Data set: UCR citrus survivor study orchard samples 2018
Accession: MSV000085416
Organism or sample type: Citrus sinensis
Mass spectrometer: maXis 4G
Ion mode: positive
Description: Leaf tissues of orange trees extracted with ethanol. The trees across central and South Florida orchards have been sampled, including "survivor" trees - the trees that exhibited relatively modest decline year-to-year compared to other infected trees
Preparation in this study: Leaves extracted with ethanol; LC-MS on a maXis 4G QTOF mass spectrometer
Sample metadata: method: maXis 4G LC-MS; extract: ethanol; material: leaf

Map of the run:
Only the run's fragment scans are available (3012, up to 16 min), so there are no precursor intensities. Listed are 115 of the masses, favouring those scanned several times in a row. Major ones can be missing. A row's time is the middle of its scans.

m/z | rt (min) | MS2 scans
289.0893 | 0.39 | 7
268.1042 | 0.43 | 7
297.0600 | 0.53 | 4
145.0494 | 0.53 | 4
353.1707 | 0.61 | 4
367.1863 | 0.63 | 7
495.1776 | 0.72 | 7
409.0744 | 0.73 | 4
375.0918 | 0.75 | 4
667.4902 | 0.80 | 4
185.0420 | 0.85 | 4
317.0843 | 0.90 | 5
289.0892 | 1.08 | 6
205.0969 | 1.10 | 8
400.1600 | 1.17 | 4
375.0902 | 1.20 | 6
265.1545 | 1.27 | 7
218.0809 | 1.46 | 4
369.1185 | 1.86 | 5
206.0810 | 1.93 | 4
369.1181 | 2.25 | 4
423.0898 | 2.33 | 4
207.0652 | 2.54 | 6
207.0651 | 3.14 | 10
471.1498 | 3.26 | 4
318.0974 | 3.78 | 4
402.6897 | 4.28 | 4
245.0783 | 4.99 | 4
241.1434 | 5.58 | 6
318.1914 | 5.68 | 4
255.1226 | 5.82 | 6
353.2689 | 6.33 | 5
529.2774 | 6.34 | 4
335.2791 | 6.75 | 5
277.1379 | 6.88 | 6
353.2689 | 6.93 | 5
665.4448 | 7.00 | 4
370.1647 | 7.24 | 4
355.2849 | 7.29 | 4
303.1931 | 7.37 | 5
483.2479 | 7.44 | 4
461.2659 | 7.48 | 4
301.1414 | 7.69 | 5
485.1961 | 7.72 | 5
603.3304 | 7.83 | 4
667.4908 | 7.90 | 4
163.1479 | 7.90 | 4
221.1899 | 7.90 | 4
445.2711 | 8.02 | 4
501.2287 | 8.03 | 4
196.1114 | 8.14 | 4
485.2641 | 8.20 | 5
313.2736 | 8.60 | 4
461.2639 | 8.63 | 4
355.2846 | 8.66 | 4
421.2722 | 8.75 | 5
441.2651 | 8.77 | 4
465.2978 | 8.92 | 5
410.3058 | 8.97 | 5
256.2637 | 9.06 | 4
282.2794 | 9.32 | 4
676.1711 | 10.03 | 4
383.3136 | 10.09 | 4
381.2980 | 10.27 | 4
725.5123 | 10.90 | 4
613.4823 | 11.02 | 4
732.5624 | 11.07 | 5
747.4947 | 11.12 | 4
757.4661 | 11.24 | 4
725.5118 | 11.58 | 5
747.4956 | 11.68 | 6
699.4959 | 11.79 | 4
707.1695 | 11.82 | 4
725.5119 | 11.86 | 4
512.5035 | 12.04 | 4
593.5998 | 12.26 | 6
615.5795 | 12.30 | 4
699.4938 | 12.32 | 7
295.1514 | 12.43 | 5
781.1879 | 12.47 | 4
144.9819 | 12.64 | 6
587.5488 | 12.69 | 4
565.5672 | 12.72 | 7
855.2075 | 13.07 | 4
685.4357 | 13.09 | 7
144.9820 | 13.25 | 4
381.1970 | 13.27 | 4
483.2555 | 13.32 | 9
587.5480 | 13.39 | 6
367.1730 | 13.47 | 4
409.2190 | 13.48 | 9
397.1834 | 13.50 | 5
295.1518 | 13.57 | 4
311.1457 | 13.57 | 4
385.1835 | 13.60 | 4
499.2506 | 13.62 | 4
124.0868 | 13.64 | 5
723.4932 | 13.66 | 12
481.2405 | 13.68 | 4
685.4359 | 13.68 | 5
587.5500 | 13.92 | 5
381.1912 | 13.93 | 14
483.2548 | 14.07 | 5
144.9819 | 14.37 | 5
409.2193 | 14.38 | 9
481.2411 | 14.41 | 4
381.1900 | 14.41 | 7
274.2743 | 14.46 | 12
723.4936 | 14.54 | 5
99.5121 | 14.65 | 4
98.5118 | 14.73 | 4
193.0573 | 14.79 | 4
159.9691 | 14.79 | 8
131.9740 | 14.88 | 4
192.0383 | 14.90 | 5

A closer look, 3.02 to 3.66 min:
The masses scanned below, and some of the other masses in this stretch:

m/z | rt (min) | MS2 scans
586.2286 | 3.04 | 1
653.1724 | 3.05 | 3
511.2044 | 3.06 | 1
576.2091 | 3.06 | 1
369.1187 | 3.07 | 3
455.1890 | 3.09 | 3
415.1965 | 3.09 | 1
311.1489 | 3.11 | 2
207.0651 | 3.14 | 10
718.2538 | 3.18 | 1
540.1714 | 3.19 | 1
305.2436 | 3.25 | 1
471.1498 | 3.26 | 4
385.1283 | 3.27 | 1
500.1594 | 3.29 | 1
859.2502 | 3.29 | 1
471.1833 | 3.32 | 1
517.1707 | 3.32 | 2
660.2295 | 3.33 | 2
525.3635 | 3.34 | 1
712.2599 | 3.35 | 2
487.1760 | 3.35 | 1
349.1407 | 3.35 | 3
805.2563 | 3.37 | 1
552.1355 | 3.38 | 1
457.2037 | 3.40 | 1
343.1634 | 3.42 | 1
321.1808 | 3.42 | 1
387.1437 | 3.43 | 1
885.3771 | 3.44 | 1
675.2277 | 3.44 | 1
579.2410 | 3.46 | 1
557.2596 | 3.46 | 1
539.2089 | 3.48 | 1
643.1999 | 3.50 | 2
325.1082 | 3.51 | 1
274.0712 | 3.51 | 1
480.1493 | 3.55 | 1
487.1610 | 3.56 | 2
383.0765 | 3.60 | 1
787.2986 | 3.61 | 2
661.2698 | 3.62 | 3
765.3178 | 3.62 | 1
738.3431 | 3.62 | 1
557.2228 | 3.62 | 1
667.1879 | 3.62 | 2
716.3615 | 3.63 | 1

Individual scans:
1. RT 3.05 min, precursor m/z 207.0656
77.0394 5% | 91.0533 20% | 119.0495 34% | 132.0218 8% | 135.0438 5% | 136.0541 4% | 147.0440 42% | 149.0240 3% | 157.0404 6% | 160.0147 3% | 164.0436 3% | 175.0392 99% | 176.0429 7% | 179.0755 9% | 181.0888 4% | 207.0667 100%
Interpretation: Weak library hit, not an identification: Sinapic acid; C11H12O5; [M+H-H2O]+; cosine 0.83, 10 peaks. Formula candidates: C11H11O4+, score 0.85. Under C11H11O4+: fragment formulas: 175.0392 C10H7O3+, 147.0440 C9H7O2+, 135.0438 C8H7O2+, 119.0495 C8H7O+, 91.0533 C7H7+, 77.0394 C6H5+. Losses from the precursor: CH4O to 175.0392, C2H4O2 to 147.0440.

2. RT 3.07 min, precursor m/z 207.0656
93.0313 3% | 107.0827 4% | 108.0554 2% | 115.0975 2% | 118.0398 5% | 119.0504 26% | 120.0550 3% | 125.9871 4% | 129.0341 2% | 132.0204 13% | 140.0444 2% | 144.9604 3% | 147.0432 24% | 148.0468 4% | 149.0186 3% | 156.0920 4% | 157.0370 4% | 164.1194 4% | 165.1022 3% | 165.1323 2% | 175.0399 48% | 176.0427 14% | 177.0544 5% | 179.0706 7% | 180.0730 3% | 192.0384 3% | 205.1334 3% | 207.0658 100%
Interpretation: Ion formula C11H11O4+; adduct and structure open. A better scan would help confirm this.

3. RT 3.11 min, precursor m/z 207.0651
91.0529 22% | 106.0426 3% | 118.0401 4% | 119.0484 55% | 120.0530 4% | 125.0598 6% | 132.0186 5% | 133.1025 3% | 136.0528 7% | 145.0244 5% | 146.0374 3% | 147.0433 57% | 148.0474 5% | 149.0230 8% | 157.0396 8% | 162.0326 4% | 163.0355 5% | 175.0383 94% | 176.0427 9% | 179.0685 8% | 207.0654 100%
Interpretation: [M+H-H2O]+ of C11H12O5; best candidate, uncertain: Sinapic acid, COc1cc(C=CC(=O)O)cc(OC)c1O. A better scan would help confirm this. Estimated probability 0.55.
Candidates for C11H12O5 [M+H-H2O]+, with the chance of each:
  Sinapic acid, COc1cc(C=CC(=O)O)cc(OC)c1O (55%)
  something else (45%)
Assigned peaks:
  m/z 119.0484 C8H7O+
  m/z 125.0598 C7H9O2+
  m/z 147.0433 C9H7O2+
  m/z 149.0230 C8H5O3+
  m/z 175.0383 C10H7O3+
  m/z 207.0654 C11H11O4+ precursor

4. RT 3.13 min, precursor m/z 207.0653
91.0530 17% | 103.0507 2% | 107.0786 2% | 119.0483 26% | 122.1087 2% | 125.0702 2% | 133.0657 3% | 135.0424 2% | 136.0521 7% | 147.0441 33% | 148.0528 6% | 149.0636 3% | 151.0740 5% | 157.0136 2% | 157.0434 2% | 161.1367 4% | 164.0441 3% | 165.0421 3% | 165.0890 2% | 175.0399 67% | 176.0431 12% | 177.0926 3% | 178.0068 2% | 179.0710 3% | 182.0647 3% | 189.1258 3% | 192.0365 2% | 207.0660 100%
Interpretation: Ion formula C11H11O4+; adduct and structure open. A better scan would help confirm this.

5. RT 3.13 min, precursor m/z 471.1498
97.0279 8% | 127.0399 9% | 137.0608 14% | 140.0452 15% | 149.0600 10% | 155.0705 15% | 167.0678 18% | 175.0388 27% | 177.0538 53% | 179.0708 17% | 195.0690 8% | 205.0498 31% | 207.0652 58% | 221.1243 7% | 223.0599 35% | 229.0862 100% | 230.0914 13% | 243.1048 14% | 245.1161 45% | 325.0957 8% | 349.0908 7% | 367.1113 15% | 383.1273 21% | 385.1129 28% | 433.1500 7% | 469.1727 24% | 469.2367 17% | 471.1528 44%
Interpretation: Best ion formula, uncertain: C21H27O12+. Estimated probability 0.58.
Assigned peaks:
  m/z 97.0279 C5H5O2+
  m/z 149.0600 C9H9O2+
  m/z 155.0705 C8H11O3+
  m/z 175.0388 C10H7O3+
  m/z 177.0538 C10H9O3+
  m/z 179.0708 C10H11O3+
  m/z 205.0498 C11H9O4+
  m/z 207.0652 C11H11O4+
  m/z 223.0599 C11H11O5+
  m/z 229.0862 C14H13O3+
  m/z 245.1161 C15H17O3+
  m/z 349.0908 C17H17O8+
  m/z 385.1129 C17H21O10+
  m/z 471.1528 C21H27O12+ precursor

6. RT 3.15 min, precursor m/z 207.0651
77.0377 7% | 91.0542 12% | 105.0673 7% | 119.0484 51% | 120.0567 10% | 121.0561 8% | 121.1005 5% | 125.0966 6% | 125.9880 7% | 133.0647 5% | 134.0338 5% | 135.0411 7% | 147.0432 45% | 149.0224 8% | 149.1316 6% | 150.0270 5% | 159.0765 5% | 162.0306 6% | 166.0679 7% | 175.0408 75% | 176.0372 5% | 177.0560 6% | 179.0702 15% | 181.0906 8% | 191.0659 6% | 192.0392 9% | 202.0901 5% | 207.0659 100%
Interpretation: Ion formula C11H11O4+; adduct and structure open. A better scan would help confirm this. Estimated probability 0.97.
Assigned peaks:
  m/z 77.0377 C6H5+
  m/z 91.0542 C7H7+
  m/z 119.0484 C8H7O+
  m/z 120.0567 C8H8O+•
  m/z 133.0647 C9H9O+
  m/z 147.0432 C9H7O2+
  m/z 149.0224 C8H5O3+
  m/z 179.0702 C10H11O3+
  m/z 207.0659 C11H11O4+ precursor

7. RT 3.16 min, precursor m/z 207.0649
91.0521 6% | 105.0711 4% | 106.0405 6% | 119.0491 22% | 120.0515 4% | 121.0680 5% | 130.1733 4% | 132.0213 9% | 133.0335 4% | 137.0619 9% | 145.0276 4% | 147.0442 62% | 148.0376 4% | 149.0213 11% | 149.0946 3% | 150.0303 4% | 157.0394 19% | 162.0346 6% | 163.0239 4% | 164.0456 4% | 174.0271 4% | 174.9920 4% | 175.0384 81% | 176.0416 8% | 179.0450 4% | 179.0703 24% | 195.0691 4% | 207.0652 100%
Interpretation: Ion formula C11H11O4+; adduct and structure open. A better scan would help confirm this. Estimated probability 0.98.
Assigned peaks:
  m/z 119.0491 C8H7O+
  m/z 145.0276 C9H5O2+
  m/z 147.0442 C9H7O2+
  m/z 175.0384 C10H7O3+
  m/z 179.0703 C10H11O3+
  m/z 207.0652 C11H11O4+ precursor

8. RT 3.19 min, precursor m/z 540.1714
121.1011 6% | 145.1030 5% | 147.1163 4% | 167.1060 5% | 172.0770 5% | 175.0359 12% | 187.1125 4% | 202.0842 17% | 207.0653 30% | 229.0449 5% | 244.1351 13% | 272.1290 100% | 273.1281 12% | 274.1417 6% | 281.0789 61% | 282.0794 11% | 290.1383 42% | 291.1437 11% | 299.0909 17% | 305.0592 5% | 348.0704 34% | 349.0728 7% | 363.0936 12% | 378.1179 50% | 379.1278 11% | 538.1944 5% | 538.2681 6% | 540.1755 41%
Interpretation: Losses from the precursor: C6H10O5 to 378.1179. Small ions: 121.1011 C9H13+.

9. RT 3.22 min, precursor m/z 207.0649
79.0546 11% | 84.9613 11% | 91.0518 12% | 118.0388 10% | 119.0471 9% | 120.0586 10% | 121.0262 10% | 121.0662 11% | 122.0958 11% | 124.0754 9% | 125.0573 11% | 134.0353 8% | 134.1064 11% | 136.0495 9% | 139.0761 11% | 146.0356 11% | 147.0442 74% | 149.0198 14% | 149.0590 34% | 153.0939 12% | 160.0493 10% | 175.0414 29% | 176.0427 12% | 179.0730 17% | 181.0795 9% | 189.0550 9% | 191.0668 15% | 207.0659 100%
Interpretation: Ion formula C11H11O4+; adduct and structure open. May be an in-source fragment.

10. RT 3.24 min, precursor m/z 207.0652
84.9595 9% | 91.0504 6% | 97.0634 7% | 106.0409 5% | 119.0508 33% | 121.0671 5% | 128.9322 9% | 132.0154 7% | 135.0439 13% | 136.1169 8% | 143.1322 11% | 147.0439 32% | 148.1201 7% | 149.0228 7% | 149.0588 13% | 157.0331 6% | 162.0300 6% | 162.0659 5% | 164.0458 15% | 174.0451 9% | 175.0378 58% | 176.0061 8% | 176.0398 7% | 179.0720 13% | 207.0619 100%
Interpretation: Losses from the precursor: CH4O to 175.0378, C2H4O2 to 147.0439.

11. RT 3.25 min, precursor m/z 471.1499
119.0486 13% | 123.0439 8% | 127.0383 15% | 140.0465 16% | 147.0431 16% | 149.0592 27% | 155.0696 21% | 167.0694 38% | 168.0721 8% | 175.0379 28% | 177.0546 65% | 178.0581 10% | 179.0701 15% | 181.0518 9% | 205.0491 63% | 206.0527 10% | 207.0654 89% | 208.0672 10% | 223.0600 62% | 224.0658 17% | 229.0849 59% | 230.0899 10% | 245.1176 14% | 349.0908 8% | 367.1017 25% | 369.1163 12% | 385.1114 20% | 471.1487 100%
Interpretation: Likely formula C21H26O12 ([M+H]+, ion C21H27O12+). Estimated probability 0.77.
Candidates for C21H26O12 [M+H]+, with the chance of each:
  COc1cc(C=CC(=O)OCC2OC(OC3COC(=O)C3)C(O)C(O)C2O)cc(OC)c1O (in silico) (13%)
  something else (87%)
Assigned peaks:
  m/z 119.0486 C8H7O+
  m/z 123.0439 C7H7O2+
  m/z 127.0383 C6H7O3+
  m/z 140.0465 C7H8O3+•
  m/z 147.0431 C9H7O2+
  m/z 149.0592 C9H9O2+
  m/z 155.0696 C8H11O3+
  m/z 167.0694 C9H11O3+
  m/z 175.0379 C10H7O3+
  m/z 177.0546 C10H9O3+
  m/z 179.0701 C10H11O3+
  m/z 205.0491 C11H9O4+
  m/z 207.0654 C11H11O4+
  m/z 223.0600 C11H11O5+
  m/z 229.0849 C14H13O3+
  m/z 245.1176 C15H17O3+
  m/z 349.0908 C17H17O8+
  m/z 367.1017 C17H19O9+
  m/z 369.1163 C17H21O9+
  m/z 385.1114 C17H21O10+
  m/z 471.1487 C21H27O12+ precursor

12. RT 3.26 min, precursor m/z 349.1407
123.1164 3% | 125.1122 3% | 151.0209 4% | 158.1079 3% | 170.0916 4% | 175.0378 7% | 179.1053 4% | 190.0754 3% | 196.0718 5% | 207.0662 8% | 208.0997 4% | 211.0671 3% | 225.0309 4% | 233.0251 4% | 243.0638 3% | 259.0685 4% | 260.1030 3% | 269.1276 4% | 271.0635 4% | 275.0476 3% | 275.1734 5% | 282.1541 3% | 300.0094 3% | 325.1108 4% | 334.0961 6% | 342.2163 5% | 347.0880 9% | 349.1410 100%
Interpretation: Best ion formula, uncertain: C20H22NaO4+. A better scan would help confirm this.

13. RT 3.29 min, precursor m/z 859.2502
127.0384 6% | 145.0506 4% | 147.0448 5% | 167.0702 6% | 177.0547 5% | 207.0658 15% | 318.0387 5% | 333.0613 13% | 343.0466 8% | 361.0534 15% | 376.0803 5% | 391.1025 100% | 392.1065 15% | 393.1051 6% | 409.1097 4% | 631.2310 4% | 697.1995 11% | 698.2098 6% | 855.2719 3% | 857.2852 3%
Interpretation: Likely formula C37H46O23 ([M+H]+, ion C37H47O23+). Estimated probability 0.88.
Assigned peaks:
  m/z 127.0384 C6H7O3+
  m/z 167.0702 C9H11O3+
  m/z 177.0547 C10H9O3+
  m/z 207.0658 C11H11O4+
  m/z 361.0534 C17H13O9+
  m/z 391.1025 C19H19O9+

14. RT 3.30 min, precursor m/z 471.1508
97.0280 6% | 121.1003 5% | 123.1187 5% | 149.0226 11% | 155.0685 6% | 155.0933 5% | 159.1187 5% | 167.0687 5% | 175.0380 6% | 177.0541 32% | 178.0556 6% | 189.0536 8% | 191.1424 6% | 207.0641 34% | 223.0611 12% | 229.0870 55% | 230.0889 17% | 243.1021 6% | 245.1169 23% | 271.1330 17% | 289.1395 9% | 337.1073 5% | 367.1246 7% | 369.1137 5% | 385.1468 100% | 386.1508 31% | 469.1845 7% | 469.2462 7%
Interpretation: Best ion formula, uncertain: C21H27O12+. A better scan would help confirm this.

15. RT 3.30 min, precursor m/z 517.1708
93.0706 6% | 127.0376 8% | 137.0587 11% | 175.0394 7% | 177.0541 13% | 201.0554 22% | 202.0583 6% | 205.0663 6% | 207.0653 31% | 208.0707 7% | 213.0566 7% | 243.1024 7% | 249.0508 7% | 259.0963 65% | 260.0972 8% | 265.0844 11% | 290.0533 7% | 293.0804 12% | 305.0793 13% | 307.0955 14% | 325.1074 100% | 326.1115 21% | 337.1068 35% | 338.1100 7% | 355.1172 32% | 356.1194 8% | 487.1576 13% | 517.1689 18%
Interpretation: Ion formula C26H29O11+; adduct and structure open. A better scan would help confirm this. Estimated probability 0.91.
Assigned peaks:
  m/z 93.0706 C7H9+
  m/z 137.0587 C8H9O2+
  m/z 175.0394 C10H7O3+
  m/z 177.0541 C10H9O3+
  m/z 207.0653 C11H11O4+
  m/z 259.0963 C15H15O4+
  m/z 265.0844 C17H13O3+
  m/z 293.0804 C18H13O4+
  m/z 305.0793 C19H13O4+
  m/z 307.0955 C19H15O4+
  m/z 325.1074 C19H17O5+
  m/z 337.1068 C20H17O5+
  m/z 355.1172 C20H19O6+
  m/z 487.1576 C25H27O10+
  m/z 517.1689 C26H29O11+ precursor

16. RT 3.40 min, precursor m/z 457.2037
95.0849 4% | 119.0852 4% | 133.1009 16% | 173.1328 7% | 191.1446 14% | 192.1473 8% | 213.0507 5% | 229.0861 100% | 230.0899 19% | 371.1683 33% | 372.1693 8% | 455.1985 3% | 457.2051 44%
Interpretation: Small ions: 173.1328 C13H17+, 133.1009 C10H13+.

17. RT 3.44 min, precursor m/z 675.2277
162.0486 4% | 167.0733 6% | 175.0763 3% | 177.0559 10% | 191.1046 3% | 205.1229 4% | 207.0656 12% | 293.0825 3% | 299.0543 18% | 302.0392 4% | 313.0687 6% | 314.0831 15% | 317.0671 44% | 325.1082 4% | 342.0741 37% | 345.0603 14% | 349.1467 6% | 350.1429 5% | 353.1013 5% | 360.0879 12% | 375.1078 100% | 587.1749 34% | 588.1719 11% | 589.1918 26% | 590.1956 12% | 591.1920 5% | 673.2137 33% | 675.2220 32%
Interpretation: Best ion formula, uncertain: C33H39O15+. Estimated probability 0.65.
Assigned peaks:
  m/z 207.0656 C11H11O4+
  m/z 299.0543 C16H11O6+
  m/z 342.0741 C18H14O7+•
  m/z 345.0603 C17H13O8+
  m/z 353.1013 C20H17O6+
  m/z 375.1078 C19H19O8+
  m/z 587.1749 C29H31O13+
  m/z 589.1918 C29H33O13+
  m/z 675.2220 C33H39O15+ precursor

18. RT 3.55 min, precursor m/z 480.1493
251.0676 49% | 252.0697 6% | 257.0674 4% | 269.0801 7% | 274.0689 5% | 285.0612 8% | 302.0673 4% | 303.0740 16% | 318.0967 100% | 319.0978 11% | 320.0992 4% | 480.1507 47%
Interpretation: Likely formula C22H25NO11 ([M+H]+, ion C22H26NO11+). Estimated probability 0.85. Likely class: Quinolines and derivatives.
Assigned peaks:
  m/z 269.0801 C16H13O4+
  m/z 303.0740 C15H13NO6+•
  m/z 318.0967 C16H16NO6+
  m/z 480.1507 C22H26NO11+ precursor

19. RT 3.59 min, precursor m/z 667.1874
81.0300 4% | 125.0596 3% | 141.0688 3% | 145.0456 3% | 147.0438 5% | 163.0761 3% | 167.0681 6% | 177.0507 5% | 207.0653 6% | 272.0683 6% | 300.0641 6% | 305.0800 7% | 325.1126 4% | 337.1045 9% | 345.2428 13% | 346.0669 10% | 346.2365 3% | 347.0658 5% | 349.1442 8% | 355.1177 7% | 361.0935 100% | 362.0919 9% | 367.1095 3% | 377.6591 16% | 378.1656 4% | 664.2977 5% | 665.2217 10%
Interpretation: Likely formula C30H34O17 ([M+H]+, ion C30H35O17+).

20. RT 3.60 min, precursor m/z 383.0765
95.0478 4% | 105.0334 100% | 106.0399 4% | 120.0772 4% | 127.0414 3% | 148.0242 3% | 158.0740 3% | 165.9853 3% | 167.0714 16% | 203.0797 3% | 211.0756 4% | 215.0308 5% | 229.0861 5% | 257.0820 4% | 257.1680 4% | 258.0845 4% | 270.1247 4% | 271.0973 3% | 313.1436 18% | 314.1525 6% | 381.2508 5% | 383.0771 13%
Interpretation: Best ion formula, uncertain: C20H15O8+. A better scan would help confirm this. Estimated probability 0.72.
Candidates for C20H14O8 [M+H]+, with the chance of each:
  (3,8-diacetyloxy-2-oxochromen-4-yl) benzoate, CC(=O)Oc1c(OC(=O)c2ccccc2)c2cccc(OC(C)=O)c2oc1=O (12%)
  (4,8-diacetyloxy-2-oxochromen-3-yl) benzoate, CC(=O)Oc1c(OC(=O)c2ccccc2)c(=O)oc2c(OC(C)=O)cccc12 (11%)
  (4,5-diacetyloxy-2-oxochromen-3-yl) benzoate, CC(=O)Oc1cccc2oc(=O)c(OC(=O)c3ccccc3)c(OC(C)=O)c12 (8%)
  (3,7-diacetyloxy-2-oxochromen-4-yl) benzoate, CC(=O)Oc1ccc2c(OC(=O)c3ccccc3)c(OC(C)=O)c(=O)oc2c1 (6%)
  (3,5-diacetyloxy-2-oxochromen-4-yl) benzoate, CC(=O)Oc1c(OC(=O)c2ccccc2)c2c(OC(C)=O)cccc2oc1=O (6%)
  something else (57%)
Assigned peaks:
  m/z 105.0334 C7H5O+
  m/z 211.0756 C14H11O2+
  m/z 383.0771 C20H15O8+ precursor

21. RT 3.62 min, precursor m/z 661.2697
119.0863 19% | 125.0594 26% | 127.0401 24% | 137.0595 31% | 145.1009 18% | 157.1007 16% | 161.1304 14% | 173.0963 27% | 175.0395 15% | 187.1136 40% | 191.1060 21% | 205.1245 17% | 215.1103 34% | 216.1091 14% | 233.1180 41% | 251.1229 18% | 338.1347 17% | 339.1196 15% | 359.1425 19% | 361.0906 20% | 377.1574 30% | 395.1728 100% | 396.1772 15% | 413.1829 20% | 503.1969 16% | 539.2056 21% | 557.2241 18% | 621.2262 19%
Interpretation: Ion formula C30H45O16+; adduct and structure open. A better scan would help confirm this.

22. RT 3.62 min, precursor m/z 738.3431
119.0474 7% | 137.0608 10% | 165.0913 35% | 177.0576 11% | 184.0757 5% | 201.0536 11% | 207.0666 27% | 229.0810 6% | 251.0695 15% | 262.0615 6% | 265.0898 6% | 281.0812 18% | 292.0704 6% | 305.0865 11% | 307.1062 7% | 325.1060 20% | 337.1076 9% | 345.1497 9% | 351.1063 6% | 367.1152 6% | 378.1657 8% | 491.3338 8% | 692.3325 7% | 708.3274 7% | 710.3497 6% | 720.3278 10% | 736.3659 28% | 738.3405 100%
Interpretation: Small ions: 165.0913 C10H13O2+.

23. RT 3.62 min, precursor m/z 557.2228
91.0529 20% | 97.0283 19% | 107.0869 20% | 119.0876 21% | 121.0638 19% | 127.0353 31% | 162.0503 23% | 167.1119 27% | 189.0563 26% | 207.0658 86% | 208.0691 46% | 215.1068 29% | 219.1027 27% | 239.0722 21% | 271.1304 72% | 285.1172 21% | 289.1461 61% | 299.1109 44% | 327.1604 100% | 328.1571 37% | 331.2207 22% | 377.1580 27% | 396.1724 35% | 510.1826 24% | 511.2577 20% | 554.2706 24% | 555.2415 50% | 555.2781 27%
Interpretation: Losses from the precursor: C6H12O6 to 377.1580. Small ions: 97.0283 C5H5O2+.

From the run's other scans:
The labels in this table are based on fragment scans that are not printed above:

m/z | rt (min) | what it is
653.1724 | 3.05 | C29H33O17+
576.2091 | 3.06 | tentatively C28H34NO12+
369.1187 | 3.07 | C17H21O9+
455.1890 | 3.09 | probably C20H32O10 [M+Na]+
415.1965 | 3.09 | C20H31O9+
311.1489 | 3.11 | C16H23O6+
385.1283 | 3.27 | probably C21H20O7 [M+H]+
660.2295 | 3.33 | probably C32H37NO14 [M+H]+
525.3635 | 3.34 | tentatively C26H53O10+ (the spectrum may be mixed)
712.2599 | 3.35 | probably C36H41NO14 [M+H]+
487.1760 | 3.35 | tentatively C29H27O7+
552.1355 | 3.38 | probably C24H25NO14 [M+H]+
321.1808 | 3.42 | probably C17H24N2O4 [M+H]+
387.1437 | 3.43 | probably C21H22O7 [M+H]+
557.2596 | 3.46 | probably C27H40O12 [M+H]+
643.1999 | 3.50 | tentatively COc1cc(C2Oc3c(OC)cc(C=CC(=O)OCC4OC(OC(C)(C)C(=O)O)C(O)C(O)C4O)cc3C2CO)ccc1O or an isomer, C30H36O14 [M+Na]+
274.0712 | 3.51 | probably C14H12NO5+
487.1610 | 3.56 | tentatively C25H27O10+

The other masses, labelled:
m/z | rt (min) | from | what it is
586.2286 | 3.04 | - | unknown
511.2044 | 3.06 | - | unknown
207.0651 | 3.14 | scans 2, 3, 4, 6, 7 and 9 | tentatively Sinapic acid, C11H12O5 [M+H-H2O]+
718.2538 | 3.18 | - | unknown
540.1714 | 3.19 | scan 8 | unknown
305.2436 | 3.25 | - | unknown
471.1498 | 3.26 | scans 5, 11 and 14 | probably C21H26O12 [M+H]+
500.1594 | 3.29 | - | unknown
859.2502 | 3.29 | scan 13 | probably C37H46O23 [M+H]+
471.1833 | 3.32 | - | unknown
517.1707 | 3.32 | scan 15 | probably C26H29O11+
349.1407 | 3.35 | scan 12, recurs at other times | tentatively C20H22NaO4+ (perhaps background, or a peak's tail)
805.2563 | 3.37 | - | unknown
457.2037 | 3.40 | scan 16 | unknown
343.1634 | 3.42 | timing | probably [M+Na]+ of the molecule that gives 321.1808 (C17H24N2O4)
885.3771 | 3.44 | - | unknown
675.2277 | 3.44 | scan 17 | tentatively C33H39O15+
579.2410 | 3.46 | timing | probably [M+Na]+ of the molecule that gives 557.2596 (C27H40O12)
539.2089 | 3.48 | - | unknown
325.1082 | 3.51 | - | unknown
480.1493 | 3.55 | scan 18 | probably C22H25NO11 [M+H]+
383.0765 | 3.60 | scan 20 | tentatively C20H15O8+
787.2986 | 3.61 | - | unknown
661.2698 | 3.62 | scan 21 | probably C30H45O16+
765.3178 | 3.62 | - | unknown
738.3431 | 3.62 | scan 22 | unknown
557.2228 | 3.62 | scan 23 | unknown
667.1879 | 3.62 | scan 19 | probably C30H34O17 [M+H]+
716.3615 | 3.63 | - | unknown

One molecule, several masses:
- At 3.42 min, 2 masses probably come from one molecule, C17H24N2O4: 321.1808 [M+H]+ and 343.1634 [M+Na]+.
- At 3.46 min, 2 masses probably come from one molecule, C27H40O12: 557.2596 [M+H]+ and 579.2410 [M+Na]+.